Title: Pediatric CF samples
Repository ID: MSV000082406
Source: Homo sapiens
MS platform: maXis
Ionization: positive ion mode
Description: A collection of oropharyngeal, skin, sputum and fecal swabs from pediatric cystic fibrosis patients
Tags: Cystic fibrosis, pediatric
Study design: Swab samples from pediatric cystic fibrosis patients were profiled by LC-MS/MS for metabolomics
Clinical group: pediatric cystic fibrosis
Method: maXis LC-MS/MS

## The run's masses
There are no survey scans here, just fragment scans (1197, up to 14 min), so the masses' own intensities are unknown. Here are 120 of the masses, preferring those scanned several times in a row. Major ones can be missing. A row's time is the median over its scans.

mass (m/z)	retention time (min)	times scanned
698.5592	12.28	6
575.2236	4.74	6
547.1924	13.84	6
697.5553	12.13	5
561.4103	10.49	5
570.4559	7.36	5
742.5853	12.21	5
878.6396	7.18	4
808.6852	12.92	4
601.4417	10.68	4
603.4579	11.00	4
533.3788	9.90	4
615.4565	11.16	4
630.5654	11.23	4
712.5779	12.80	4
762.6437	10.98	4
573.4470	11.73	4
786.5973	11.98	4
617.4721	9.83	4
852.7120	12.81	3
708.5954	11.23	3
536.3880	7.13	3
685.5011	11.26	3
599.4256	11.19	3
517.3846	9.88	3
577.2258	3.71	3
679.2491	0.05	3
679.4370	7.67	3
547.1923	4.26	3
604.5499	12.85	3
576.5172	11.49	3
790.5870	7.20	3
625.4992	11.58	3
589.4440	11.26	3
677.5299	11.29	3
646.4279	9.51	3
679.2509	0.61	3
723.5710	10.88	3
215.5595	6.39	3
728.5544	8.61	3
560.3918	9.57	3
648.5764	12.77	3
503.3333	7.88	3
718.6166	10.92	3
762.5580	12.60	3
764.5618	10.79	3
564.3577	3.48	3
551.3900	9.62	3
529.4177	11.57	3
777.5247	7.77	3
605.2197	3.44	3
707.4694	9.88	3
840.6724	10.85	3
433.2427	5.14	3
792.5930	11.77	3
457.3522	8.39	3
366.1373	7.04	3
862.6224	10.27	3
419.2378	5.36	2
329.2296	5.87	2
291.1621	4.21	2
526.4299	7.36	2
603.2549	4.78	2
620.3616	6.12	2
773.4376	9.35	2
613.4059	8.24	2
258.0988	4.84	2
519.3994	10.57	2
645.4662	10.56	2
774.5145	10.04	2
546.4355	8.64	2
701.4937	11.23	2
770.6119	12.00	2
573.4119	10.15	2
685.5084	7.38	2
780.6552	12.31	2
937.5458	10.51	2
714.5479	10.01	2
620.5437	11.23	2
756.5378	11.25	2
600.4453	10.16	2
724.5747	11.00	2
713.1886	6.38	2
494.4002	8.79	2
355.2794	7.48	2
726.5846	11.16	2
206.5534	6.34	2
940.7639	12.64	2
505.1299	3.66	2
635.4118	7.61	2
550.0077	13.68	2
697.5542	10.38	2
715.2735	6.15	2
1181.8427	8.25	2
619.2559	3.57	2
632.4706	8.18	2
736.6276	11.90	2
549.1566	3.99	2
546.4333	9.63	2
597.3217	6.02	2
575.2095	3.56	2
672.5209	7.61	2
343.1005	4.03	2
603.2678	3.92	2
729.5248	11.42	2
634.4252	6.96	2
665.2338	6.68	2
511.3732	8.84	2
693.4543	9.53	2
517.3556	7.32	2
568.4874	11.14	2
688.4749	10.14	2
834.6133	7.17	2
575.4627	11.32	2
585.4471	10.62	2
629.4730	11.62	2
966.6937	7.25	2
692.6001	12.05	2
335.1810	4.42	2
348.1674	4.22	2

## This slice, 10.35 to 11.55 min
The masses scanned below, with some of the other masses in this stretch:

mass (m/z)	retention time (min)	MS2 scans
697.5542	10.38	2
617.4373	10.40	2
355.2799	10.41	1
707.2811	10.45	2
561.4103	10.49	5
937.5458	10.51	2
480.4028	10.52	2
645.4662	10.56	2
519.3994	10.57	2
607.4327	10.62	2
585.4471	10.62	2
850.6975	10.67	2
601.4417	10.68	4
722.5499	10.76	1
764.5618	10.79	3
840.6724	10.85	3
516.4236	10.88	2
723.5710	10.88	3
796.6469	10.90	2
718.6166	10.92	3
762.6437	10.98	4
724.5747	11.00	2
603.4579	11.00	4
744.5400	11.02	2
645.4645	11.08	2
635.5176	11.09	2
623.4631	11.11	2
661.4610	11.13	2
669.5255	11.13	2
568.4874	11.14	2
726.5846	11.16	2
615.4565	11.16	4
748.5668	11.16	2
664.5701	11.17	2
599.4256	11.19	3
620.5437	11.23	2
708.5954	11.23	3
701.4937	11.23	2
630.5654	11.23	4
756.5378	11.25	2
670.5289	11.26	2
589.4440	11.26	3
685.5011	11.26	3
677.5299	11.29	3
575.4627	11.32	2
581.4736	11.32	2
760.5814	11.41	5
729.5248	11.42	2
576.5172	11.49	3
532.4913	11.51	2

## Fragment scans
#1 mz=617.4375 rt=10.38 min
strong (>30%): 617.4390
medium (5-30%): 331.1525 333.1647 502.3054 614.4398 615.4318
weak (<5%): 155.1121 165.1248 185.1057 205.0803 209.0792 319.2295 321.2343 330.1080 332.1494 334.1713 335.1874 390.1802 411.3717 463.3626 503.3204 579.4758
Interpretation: Tentative composition C35H62NaO7+. Another ion of the same compound would help confirm this.

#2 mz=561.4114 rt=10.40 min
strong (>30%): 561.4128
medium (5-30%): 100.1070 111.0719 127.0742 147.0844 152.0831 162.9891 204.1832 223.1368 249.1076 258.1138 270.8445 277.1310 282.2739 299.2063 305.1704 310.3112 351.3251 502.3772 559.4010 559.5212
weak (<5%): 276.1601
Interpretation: Tentative composition C32H58NaO6+. This scan alone may not settle the call.

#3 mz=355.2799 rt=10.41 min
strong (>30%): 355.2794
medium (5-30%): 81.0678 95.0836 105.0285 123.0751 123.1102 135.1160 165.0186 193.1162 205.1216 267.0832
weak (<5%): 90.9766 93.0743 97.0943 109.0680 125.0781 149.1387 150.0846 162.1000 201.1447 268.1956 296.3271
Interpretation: Fragments with one fitting formula: 149.1387 C5H17N4O+, 135.1160 C10H15+.

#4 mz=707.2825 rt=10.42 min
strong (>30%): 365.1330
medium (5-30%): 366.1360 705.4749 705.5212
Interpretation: Tentative composition C40H44NaO10+. This scan alone may not settle the call.

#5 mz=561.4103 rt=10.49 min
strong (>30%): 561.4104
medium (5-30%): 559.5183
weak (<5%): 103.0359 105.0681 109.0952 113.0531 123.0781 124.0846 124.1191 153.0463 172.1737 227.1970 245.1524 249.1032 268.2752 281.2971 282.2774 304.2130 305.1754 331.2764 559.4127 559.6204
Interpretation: Tentative composition C34H57O6+. This scan alone may not settle the call.

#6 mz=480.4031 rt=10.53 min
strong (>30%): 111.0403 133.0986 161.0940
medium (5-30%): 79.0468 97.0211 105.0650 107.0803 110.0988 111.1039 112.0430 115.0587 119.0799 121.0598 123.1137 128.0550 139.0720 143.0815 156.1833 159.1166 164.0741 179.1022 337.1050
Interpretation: Tentative composition C29H54NO4+. This scan alone may not settle the call. Much of the strong signal is not assigned to this ion.

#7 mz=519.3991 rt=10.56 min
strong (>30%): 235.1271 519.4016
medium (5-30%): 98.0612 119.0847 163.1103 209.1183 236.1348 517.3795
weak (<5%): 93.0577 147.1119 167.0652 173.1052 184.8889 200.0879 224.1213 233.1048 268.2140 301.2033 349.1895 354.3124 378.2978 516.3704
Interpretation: Fragments with one fitting formula: 147.1119 C6H15N2O2+, 119.0847 C9H11+.

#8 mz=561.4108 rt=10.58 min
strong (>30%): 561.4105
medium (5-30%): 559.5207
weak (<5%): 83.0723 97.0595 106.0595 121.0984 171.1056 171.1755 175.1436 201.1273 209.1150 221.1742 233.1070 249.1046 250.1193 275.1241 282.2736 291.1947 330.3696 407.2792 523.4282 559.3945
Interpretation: Tentative composition C34H57O6+. This scan alone may not settle the call.

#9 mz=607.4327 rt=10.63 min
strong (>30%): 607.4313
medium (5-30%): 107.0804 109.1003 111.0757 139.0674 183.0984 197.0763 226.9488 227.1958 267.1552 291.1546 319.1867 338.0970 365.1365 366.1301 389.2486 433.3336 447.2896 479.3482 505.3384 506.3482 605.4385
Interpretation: Tentative composition C37H60NaO5+. Another ion of the same compound would help confirm this.

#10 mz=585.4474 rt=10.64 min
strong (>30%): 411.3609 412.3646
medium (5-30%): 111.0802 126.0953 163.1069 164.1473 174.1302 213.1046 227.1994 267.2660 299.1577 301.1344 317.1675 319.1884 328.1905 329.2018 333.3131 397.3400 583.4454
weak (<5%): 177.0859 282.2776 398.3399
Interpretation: Tentative composition C37H61O5+. This scan alone may not settle the call.
Peaks:
111.0802 C7H11O+
227.1994 C14H27O2+
319.1884 C19H27O4+
333.3131 C23H41O+
411.3609 C29H47O+
Possible structures for C37H60O5 [M+H]+ (probability):
CC1(C)CCC2(C(=O)OCCCCCCC(=O)O)CCC3(C)C(=CCC4C5(C)CCC(O)C(C)(C)C5CCC43C)C2C1 0.14
CC(OC(=O)C(C)(C)C)OC(=O)C12CCC(C)C(C)C1C1=CCC3C4(C)CCC(O)C(C)(C)C4CCC3(C)C1(C)CC2 0.06
Hericene C, CCCCCCCCCCCCCCCCCC(=O)OCc1cc(OC)c(CC=C(C)CCC=C(C)C)c(O)c1C=O 0.04
none of these 0.76

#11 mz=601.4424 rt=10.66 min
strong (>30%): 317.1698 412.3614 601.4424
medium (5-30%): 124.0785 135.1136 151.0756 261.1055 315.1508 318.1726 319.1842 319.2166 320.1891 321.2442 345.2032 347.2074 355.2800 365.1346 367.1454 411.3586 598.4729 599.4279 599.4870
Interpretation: Tentative composition C37H61O6+. This scan alone may not settle the call. Much of the strong signal is not assigned to this ion.

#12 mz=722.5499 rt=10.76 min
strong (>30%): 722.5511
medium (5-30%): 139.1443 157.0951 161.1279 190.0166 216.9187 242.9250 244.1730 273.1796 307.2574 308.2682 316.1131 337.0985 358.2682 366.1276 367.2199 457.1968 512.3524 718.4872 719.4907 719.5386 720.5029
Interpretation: Tentative composition C40H77NNaO8+. Another ion of the same compound would help confirm this.

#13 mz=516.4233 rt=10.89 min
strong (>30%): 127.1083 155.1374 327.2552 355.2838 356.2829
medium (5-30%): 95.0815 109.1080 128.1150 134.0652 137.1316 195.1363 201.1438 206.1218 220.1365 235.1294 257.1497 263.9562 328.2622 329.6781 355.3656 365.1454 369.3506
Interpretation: The ion is C29H58NO6+. This scan alone may not settle the call.

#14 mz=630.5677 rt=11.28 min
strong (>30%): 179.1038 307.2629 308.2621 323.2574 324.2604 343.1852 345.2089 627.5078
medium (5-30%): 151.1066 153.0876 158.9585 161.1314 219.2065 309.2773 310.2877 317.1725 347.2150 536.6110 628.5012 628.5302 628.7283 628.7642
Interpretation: Fragments with one fitting formula: 161.1314 C12H17+, 151.1066 C5H15N2O3+.

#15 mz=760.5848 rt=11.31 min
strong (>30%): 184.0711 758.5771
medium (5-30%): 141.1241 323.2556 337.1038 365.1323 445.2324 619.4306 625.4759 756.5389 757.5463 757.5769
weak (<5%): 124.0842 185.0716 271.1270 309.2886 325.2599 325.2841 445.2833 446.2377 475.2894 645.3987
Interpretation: Tentative composition C42H83NO8P+.

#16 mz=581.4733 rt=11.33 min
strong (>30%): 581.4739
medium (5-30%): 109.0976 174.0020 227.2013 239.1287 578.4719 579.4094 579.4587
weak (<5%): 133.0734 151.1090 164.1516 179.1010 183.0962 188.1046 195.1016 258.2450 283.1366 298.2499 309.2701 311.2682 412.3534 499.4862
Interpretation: The ion is C33H66NaO6+. Another ion of the same compound would help confirm this.

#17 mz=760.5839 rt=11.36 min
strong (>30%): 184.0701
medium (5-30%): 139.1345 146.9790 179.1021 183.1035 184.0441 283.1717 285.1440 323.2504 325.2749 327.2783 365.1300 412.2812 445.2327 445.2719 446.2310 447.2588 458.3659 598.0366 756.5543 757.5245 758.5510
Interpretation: The ion is C42H83NO8P+.

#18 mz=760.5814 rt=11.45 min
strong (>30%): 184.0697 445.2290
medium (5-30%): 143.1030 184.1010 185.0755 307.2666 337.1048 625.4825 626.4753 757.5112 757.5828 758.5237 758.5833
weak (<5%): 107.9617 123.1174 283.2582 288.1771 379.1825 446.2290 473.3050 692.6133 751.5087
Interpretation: The ion is C42H83NO8P+.

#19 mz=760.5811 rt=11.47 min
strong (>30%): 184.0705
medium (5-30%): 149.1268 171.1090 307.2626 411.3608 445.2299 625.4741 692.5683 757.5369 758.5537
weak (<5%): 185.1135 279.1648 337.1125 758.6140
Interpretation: The ion is C42H83NO8P+. This scan alone may not settle the call.

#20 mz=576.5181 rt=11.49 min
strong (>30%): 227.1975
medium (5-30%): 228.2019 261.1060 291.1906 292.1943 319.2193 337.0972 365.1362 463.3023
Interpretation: The ion is C33H70NO6+. This scan alone may not settle the call. Much of the strong signal is not assigned to this ion.

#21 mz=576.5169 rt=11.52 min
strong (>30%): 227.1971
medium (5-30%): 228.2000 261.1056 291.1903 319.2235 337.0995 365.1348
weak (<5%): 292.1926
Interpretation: The ion is C33H70NO6+. This scan alone may not settle the call. Much of the strong signal is not assigned to this ion.

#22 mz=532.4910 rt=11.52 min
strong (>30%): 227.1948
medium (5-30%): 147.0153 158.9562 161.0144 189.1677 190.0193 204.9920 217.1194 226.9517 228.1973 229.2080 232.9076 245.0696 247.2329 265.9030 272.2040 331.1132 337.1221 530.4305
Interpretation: The ion is C31H66NO5+. This scan alone may not settle the call. Much of the strong signal is not assigned to this ion.

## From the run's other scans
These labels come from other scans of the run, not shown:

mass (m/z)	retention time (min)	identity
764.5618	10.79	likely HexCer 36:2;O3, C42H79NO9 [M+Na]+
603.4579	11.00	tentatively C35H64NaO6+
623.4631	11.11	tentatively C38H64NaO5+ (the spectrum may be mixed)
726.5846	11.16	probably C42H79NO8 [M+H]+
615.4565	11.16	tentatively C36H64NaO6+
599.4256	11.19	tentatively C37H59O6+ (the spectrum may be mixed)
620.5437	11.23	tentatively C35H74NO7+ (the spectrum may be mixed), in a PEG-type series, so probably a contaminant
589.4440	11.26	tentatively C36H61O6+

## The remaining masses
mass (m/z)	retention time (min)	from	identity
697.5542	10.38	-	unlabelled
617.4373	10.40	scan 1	tentatively C35H62NaO7+
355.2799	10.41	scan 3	unlabelled
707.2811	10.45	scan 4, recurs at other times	tentatively C40H44NaO10+ (perhaps background, or a peak's tail)
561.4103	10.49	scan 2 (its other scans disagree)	tentatively C32H58NaO6+
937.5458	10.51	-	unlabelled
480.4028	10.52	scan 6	tentatively C29H54NO4+ (the spectrum may be mixed)
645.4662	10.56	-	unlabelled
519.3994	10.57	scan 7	unlabelled
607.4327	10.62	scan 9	tentatively C37H60NaO5+
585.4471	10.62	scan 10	tentatively C37H61O5+
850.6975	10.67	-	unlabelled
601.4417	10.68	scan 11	tentatively C37H61O6+ (the spectrum may be mixed)
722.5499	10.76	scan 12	tentatively C40H77NNaO8+
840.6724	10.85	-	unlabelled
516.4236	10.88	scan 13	probably C29H58NO6+
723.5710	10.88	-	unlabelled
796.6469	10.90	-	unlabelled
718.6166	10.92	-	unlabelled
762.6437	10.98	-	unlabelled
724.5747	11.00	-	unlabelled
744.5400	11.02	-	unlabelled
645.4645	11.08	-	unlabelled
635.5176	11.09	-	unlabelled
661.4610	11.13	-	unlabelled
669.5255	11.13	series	probably a PEG-type polymer or detergent, in a series 44.026 Da apart in neutral mass
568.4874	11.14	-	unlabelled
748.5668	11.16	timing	probably [M+Na]+ of the molecule that gives 726.5846 (C42H79NO8)
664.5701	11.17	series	probably a PEG-type polymer or detergent, in a series 44.026 Da apart in neutral mass
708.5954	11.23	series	probably a PEG-type polymer or detergent, in a series 44.026 Da apart in neutral mass
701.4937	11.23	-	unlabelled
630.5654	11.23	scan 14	unlabelled
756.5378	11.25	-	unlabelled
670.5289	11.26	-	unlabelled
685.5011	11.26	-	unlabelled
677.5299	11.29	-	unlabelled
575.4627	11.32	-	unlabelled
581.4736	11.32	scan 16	probably C33H66NaO6+, in a PEG-type series, so probably a contaminant
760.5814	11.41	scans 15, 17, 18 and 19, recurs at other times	tentatively C42H83NO8P+ (perhaps background, or a peak's tail)
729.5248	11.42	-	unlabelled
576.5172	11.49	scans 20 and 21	probably C33H70NO6+ (the spectrum may be mixed), in a PEG-type series, so probably a contaminant
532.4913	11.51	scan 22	probably C31H66NO5+ (the spectrum may be mixed), in a PEG-type series, so probably a contaminant

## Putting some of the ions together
- At 11.16 min, 2 masses probably come from one molecule, C42H79NO8: 726.5846 [M+H]+ and 748.5668 [M+Na]+.